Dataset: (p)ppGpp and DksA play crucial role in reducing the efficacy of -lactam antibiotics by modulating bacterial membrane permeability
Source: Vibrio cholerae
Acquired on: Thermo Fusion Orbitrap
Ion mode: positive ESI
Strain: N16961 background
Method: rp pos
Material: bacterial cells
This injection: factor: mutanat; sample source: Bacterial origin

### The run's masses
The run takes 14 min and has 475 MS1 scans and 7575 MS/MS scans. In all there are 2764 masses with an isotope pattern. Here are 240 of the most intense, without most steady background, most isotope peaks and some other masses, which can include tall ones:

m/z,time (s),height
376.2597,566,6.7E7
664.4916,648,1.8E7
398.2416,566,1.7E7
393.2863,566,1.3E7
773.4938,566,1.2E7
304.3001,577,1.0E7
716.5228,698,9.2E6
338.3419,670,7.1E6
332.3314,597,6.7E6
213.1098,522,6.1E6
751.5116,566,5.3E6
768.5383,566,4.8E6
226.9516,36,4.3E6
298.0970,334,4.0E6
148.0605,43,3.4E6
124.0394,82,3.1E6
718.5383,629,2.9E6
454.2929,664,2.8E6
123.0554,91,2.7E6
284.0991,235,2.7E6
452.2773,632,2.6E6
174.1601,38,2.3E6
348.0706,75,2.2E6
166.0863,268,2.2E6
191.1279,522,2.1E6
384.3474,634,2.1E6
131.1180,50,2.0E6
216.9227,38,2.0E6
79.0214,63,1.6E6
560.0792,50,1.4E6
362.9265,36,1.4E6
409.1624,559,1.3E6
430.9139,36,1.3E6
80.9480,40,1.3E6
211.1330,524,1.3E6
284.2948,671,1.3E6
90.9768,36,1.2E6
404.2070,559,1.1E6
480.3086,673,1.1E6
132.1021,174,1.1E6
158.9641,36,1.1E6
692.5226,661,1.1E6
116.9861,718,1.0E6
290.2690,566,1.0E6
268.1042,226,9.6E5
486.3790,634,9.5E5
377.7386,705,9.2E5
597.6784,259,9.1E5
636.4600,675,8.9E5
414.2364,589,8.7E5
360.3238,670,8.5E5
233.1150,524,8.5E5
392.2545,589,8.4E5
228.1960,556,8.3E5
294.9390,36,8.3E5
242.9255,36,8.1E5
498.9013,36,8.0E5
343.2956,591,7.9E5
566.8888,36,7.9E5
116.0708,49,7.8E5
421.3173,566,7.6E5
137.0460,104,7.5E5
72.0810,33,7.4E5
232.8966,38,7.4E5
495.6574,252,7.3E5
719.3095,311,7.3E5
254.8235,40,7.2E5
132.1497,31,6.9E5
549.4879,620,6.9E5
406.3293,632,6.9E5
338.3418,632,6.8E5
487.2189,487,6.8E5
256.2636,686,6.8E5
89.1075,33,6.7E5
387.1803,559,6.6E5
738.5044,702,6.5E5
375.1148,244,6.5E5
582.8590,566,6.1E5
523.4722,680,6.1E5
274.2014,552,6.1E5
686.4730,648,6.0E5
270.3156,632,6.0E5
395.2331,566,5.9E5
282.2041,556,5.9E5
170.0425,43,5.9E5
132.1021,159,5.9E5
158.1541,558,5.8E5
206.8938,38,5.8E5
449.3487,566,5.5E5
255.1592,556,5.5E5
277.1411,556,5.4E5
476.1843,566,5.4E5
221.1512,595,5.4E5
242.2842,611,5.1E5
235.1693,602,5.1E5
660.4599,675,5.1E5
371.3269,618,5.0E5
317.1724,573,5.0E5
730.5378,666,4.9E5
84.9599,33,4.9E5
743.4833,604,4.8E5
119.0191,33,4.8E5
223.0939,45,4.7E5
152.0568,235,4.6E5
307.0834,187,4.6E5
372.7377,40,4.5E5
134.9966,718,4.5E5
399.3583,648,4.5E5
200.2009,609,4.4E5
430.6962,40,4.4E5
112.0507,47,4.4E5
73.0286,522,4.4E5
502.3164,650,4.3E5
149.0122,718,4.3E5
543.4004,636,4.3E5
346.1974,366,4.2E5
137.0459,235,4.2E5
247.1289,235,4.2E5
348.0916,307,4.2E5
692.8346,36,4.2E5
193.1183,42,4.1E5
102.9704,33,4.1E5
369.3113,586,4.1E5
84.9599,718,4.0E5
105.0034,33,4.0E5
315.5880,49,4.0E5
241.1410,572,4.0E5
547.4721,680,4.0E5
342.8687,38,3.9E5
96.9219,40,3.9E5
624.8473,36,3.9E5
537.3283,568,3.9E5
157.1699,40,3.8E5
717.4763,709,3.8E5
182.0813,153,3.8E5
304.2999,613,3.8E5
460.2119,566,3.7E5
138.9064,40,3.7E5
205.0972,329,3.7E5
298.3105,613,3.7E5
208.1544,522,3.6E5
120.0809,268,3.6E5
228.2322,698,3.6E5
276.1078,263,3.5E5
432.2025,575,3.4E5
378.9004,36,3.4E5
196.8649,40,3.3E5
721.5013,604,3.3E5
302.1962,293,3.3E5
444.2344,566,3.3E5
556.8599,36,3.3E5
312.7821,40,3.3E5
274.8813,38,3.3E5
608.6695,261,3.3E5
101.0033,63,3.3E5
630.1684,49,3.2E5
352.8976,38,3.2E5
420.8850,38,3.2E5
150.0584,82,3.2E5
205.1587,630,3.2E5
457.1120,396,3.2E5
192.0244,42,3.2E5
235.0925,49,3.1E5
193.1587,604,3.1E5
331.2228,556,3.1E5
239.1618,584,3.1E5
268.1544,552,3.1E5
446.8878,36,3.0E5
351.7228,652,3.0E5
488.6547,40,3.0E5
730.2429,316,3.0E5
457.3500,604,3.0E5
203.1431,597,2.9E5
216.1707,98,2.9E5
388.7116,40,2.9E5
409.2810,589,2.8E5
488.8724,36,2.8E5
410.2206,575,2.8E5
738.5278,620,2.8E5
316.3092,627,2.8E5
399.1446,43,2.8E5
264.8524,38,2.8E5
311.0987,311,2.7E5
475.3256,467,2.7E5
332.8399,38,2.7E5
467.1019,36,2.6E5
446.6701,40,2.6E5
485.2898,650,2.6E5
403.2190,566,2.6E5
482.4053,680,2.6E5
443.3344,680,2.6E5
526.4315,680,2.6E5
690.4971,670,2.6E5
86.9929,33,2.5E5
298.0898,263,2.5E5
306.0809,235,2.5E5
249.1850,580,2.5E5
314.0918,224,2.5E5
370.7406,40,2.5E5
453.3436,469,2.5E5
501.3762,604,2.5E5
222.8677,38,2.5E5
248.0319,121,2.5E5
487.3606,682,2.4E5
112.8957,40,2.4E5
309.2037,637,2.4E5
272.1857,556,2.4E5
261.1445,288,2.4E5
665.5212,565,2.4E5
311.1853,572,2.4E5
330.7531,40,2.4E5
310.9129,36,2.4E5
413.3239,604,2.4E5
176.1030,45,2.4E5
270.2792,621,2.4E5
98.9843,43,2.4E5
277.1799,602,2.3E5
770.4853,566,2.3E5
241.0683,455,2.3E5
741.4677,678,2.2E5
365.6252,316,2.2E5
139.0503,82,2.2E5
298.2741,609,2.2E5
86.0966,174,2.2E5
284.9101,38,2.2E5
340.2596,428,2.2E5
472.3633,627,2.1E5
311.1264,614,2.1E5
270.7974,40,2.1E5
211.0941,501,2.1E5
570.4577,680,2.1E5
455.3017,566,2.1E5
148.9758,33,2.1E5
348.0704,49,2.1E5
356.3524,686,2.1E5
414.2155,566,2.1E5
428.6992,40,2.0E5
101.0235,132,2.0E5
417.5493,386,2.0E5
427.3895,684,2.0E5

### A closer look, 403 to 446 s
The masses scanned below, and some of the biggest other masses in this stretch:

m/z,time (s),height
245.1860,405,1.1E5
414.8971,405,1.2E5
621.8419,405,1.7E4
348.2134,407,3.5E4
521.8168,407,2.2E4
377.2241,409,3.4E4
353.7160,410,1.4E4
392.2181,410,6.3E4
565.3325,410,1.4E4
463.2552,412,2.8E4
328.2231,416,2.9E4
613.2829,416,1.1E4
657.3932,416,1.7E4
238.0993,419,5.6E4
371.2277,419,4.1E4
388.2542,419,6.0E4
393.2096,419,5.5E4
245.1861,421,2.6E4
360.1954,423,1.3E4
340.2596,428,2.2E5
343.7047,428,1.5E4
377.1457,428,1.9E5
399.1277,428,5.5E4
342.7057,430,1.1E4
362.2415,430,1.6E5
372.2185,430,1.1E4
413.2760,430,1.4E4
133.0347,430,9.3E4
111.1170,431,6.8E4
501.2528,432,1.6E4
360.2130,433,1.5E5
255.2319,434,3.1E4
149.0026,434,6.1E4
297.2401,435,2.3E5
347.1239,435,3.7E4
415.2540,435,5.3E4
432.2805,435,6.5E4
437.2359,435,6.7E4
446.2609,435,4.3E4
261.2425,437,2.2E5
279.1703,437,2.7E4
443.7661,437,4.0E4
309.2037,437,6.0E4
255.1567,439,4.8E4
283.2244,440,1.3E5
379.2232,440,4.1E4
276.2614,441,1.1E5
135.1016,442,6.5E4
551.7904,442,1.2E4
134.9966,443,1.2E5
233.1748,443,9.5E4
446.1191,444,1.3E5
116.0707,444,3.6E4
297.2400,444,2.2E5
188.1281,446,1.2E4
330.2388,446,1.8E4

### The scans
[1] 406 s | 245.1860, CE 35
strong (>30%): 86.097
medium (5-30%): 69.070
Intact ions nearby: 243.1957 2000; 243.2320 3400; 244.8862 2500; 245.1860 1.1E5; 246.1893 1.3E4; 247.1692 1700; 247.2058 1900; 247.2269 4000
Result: C12H25N2O3+; most likely C12H24N2O3 as [M+H]+. No structure assigned. Likely class: Carboxylic acids and derivatives.
Fragment ions: m/z 86.097 C5H12N+ loss of C7H13NO3; m/z 69.070 C5H9+ loss of C7H16N2O3
Possible structures for C12H24N2O3 [M+H]+ (probability): Leucylleucine, CC(C)CC(N)C(=O)NC(CC(C)C)C(=O)O, p=0.33; H-Leu-Ile-OH, CCC(C)C(NC(=O)C(N)CC(C)C)C(=O)O, p=0.14; H-Ile-Leu-OH, CCC(C)C(N)C(=O)NC(CC(C)C)C(=O)O, p=0.05; not listed, p=0.48

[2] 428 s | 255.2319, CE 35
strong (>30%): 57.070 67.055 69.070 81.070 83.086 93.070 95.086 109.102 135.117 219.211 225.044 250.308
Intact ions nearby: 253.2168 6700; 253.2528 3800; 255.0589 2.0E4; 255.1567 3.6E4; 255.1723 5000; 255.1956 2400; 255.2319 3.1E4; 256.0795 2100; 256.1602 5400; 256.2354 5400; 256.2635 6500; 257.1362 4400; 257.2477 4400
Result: Composition C16H31O2+; not identified further.
Fragment ions: m/z 219.211 C16H27+ loss of 2 H2O; m/z 135.117 C10H15+; m/z 109.102 C8H13+ loss of C8H18O2; m/z 95.086 C7H11+ loss of C9H20O2; m/z 93.070 C7H9+; m/z 83.086 C6H11+ loss of C10H20O2; m/z 81.070 C6H9+ loss of C10H22O2; m/z 69.070 C5H9+ loss of C11H22O2; m/z 67.055 C5H7+ loss of C11H24O2; m/z 57.070 C4H9+ loss of C12H22O2

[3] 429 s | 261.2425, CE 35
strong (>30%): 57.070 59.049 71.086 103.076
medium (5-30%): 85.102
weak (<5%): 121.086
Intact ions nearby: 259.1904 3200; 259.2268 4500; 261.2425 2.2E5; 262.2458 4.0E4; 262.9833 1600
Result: C15H33O3+; most likely C15H32O3 as [M+H]+. No structure assigned. Likely class: Organooxygen compounds.
Fragment ions: m/z 103.076 C5H11O2+ loss of C10H22O; m/z 85.102 C6H13+ loss of C9H20O3; m/z 71.086 C5H11+ loss of C10H22O3; m/z 59.049 C3H7O+; m/z 57.070 C4H9+
Possible structures for C15H32O3 [M+H]+ (probability): 1-[2-(2-methoxyethoxy)ethoxy]decane, CCCCCCCCCCOCCOCCOC, p=0.45; not listed, p=0.55

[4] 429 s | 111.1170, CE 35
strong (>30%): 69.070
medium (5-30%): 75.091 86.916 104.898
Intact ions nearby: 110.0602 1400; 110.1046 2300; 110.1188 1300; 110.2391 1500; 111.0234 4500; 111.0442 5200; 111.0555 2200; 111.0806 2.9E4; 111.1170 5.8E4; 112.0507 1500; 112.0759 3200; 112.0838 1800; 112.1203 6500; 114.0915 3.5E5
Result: Composition C8H15+; not identified further.
Fragment ions: m/z 69.070 C5H9+ loss of C3H6
Possible structures (probability): 5-methyl-4-methylidenehex-1-ene, C=CCC(=C)C(C)C as [M+H]+, p=0.07; 1-methyl-3-propan-2-ylbicyclo[1.1.0]butane, CC(C)C12CC1(C)C2 as [M+H]+, p=0.04; 1-Octen-3-ol, C=CC(O)CCCCC as [M+H-H2O]+, p=0.03; not listed, p=0.86

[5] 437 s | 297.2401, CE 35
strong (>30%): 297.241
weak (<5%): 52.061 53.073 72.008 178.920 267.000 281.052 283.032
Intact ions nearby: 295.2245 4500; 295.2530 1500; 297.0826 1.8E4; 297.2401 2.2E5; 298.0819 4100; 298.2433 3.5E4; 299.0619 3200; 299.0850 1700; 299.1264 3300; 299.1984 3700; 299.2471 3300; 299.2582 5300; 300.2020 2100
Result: Likely siloxane background ion. This scan alone may not settle the call.

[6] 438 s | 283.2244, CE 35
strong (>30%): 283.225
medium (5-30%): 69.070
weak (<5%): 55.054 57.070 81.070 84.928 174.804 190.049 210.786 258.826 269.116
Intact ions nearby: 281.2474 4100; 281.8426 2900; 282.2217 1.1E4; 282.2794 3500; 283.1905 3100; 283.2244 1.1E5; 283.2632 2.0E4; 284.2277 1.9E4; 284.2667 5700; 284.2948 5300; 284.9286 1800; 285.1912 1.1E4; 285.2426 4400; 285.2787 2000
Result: Composition C15H32NaO3+; not identified further. Another ion of the same compound would help confirm this.

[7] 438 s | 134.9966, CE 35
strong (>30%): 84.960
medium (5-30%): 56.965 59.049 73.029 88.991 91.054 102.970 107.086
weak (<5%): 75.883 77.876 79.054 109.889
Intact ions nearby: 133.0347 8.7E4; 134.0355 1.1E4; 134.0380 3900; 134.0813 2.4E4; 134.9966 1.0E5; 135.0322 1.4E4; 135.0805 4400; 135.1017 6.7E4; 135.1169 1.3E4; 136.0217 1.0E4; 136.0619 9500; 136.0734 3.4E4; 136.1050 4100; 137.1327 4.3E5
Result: Probably not a sample metabolite as such: calcium adduct ion, CaC2H7O4+. The spectrum may be mixed.

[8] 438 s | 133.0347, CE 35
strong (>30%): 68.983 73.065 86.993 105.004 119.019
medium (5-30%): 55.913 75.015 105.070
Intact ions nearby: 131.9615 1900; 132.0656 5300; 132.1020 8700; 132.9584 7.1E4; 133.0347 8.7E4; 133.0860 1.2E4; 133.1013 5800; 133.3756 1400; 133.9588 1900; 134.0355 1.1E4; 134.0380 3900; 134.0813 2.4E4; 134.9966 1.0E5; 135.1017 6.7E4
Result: Probably not a sample metabolite as such: magnesium adduct ion, MgC3H9O4+. The spectrum may be mixed.

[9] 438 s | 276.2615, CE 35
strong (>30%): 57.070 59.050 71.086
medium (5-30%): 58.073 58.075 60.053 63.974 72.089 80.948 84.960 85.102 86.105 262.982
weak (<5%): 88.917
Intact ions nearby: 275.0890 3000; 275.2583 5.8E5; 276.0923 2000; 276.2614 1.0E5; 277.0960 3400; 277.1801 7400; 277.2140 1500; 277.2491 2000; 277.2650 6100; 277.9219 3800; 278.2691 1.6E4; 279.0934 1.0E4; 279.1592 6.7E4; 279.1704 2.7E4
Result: C16H35O3+; most likely C16H34O3 as [M+H]+. No structure assigned. What was isolated is the M+1 isotope of that ion.

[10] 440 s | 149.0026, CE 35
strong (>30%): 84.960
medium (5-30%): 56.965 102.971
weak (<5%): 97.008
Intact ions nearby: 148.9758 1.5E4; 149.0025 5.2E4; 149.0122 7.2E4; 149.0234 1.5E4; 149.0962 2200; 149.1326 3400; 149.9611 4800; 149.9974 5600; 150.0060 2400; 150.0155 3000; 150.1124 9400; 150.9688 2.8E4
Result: Probably not a sample metabolite as such: calcium adduct ion, CaC5H5N2O+. The spectrum may be mixed.

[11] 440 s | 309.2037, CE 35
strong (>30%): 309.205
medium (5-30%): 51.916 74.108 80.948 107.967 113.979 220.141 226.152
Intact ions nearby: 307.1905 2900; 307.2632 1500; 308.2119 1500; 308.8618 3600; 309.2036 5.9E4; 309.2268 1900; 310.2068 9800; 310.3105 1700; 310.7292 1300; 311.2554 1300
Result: Composition C16H30NaO4+; not identified further. Another ion of the same compound would help confirm this.

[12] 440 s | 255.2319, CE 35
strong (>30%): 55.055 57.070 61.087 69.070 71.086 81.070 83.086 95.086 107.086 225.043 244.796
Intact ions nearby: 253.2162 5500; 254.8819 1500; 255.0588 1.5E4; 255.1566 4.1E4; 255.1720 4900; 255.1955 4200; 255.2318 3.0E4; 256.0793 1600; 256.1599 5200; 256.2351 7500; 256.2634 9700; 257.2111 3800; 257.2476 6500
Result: Tentatively the lipid FA 16:1 (C16H30O2, [M+H]+). This scan alone may not settle the call. The spectrum may be mixed.
Fragment ions: m/z 107.086 C8H11+; m/z 95.086 C7H11+ loss of C9H20O2; m/z 83.086 C6H11+ loss of C10H20O2; m/z 81.070 C6H9+ loss of C10H22O2; m/z 71.086 C5H11+ loss of C11H20O2; m/z 69.070 C5H9+ loss of C11H22O2; m/z 57.070 C4H9+ loss of C12H22O2; m/z 55.055 C4H7+

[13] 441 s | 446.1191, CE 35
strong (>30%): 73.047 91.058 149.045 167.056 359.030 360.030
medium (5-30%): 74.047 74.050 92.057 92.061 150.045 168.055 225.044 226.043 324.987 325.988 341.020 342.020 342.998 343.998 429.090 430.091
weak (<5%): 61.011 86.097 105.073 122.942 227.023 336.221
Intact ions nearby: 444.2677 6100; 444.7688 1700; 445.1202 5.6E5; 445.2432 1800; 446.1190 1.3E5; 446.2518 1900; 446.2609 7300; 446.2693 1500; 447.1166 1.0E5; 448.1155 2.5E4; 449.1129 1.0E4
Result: Likely siloxane background ion.

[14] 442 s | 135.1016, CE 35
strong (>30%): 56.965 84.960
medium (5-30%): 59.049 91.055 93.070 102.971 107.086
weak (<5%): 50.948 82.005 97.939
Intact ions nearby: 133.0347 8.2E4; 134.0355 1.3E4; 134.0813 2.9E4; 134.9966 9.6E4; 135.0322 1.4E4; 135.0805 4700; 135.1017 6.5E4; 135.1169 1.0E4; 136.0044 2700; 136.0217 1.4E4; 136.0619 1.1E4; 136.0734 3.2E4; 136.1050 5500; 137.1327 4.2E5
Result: Best ion formula, uncertain: C6H15O3+. Some main peaks are unassigned, so the spectrum may be mixed. The spectrum may be mixed.

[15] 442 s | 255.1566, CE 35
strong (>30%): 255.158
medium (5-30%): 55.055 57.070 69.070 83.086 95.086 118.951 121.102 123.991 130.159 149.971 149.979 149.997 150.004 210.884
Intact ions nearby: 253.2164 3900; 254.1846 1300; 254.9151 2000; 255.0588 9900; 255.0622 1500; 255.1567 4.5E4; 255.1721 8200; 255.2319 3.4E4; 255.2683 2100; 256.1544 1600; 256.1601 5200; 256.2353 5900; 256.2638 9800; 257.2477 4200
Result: Best ion formula, uncertain: C12H24NaO4+. Another ion of the same compound would help confirm this. The spectrum may be mixed.
Fragment ions: m/z 255.158 C12H24NaO4+ (precursor); m/z 121.102 C9H13+; m/z 95.086 C7H11+; m/z 83.086 C6H11+ loss of C6H13NaO4; m/z 69.070 C5H9+ loss of C7H15NaO4; m/z 57.070 C4H9+ loss of C8H15NaO4; m/z 55.055 C4H7+

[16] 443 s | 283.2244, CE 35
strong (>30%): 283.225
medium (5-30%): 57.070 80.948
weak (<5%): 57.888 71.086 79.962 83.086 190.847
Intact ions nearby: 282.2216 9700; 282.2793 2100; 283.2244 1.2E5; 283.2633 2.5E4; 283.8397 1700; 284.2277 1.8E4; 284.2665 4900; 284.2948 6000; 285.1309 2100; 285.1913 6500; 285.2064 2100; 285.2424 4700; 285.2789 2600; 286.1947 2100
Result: Composition C15H32NaO3+; not identified further. Another ion of the same compound would help confirm this.

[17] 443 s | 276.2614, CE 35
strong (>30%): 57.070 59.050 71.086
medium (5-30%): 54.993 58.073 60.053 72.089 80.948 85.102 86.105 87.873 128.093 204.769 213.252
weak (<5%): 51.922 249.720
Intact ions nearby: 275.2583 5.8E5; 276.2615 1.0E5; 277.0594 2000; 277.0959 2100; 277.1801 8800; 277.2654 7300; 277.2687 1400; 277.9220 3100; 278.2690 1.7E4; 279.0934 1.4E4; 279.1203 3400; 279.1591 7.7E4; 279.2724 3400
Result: C16H35O3+; most likely C16H34O3 as [M+H]+. No structure assigned. What was isolated is the M+1 isotope of that ion.

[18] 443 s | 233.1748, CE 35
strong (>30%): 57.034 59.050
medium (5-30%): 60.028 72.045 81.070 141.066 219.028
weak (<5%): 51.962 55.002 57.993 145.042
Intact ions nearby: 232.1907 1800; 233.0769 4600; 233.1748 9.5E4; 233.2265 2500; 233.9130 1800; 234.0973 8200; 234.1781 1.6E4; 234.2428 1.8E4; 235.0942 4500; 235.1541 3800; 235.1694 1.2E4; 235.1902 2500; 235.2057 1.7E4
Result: Best ion formula, uncertain: C12H25O4+. This scan alone may not settle the call.
Fragment ions: m/z 81.070 C6H9+; m/z 59.050 C3H7O+ loss of C9H18O3; m/z 57.034 C3H5O+ loss of C9H20O3

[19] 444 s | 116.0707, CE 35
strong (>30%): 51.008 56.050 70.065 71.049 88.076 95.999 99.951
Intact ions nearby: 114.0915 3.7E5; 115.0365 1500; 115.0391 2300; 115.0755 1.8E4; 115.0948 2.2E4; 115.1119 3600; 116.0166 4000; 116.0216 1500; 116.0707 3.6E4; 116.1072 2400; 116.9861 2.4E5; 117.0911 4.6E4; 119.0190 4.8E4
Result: C5H10NO2+; most likely C5H9NO2 as [M+H]+. No structure assigned.
Fragment ions: m/z 88.076 C4H10NO+ loss of CO; m/z 71.049 C4H7O+ loss of CH3NO; m/z 70.065 C4H8N+ loss of CH2O2; m/z 56.050 C3H6N+ loss of C2H4O2

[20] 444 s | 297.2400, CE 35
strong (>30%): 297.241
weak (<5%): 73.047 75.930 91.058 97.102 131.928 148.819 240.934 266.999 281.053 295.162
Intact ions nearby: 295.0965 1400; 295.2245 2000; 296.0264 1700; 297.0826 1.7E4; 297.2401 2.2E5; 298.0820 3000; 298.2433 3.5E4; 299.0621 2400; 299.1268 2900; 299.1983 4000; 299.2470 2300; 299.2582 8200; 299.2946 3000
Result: Likely siloxane background ion. This scan alone may not settle the call.

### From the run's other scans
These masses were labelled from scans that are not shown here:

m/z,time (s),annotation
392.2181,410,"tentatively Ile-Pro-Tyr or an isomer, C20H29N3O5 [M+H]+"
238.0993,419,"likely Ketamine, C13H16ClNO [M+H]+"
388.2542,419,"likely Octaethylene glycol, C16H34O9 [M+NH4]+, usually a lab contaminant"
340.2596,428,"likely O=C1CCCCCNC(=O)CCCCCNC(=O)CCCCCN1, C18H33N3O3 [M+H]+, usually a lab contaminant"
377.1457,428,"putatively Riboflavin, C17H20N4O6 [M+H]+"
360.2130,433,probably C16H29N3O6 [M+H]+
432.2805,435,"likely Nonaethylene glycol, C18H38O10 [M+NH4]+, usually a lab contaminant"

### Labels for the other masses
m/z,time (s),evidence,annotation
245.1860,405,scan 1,probably C12H24N2O3 [M+H]+
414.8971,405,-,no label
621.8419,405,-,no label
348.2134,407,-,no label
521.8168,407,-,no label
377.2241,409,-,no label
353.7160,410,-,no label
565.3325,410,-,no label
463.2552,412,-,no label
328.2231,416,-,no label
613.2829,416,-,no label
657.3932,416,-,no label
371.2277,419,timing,"probably [M+H]+ of the molecule that gives 388.2542 (likely Octaethylene glycol), usually a lab contaminant"
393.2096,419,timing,"probably [M+Na]+ of the molecule that gives 388.2542 (likely Octaethylene glycol), usually a lab contaminant"
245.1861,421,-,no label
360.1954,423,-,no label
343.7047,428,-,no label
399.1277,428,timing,probably [M+Na]+ of the molecule that gives 377.1457 (putatively Riboflavin)
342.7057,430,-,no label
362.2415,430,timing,"probably [M+Na]+ of the molecule that gives 340.2596 (likely O=C1CCCCCNC(=O)CCCCCNC(=O)CCCCCN1), usually a lab contaminant"
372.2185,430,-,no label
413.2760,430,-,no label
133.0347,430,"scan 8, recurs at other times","probably a magnesium adduct ion (perhaps background, or a peak's tail)"
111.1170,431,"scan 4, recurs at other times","C8H15+ (perhaps background, or a peak's tail)"
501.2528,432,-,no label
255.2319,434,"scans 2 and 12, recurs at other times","tentatively FA 16:1, C16H30O2 [M+H]+ (the spectrum may be mixed) (perhaps background, or a peak's tail)"
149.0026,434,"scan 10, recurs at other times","probably a calcium adduct ion (perhaps background, or a peak's tail)"
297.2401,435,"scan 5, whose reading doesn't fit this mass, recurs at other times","no label (perhaps background, or a peak's tail)"
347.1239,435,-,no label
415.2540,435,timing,"probably [M+H]+ of the molecule that gives 432.2805 (likely Nonaethylene glycol), usually a lab contaminant"
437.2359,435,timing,"probably [M+Na]+ of the molecule that gives 432.2805 (likely Nonaethylene glycol), usually a lab contaminant"
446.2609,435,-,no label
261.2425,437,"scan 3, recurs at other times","probably C15H32O3 [M+H]+ (perhaps background, or a peak's tail)"
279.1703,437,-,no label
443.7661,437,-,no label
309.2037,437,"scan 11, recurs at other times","probably C16H30NaO4+ (perhaps background, or a peak's tail)"
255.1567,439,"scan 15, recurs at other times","tentatively C12H24NaO4+ (the spectrum may be mixed) (perhaps background, or a peak's tail)"
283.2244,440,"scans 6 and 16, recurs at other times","probably C15H32NaO3+ (perhaps background, or a peak's tail)"
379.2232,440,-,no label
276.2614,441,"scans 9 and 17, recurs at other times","perhaps an isotope peak of C16H35O3+ (perhaps background, or a peak's tail)"
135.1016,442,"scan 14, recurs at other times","tentatively C6H15O3+ (the spectrum may be mixed) (perhaps background, or a peak's tail)"
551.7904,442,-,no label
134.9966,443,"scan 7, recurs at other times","probably a calcium adduct ion (perhaps background, or a peak's tail)"
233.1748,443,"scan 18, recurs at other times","tentatively C12H25O4+ (perhaps background, or a peak's tail)"
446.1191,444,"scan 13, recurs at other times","probably a siloxane background ion (perhaps background, or a peak's tail)"
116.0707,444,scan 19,probably C5H9NO2 [M+H]+
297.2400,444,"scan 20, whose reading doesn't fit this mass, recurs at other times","no label (perhaps background, or a peak's tail)"
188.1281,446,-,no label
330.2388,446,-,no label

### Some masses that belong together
- At 419 s, 3 masses probably come from one molecule, likely Octaethylene glycol (C16H34O9), usually a lab contaminant: 388.2542 [M+NH4]+, 371.2277 [M+H]+ and 393.2096 [M+Na]+.
- At 428 s, 2 masses probably come from one molecule, likely O=C1CCCCCNC(=O)CCCCCNC(=O)CCCCCN1 (C18H33N3O3), usually a lab contaminant: 340.2596 [M+H]+ and 362.2415 [M+Na]+.
- At 428 s, 2 masses probably come from one molecule, putatively Riboflavin (C17H20N4O6): 377.1457 [M+H]+ and 399.1277 [M+Na]+.
- At 435 s, 3 masses probably come from one molecule, likely Nonaethylene glycol (C18H38O10), usually a lab contaminant: 432.2805 [M+NH4]+, 415.2540 [M+H]+ and 437.2359 [M+Na]+.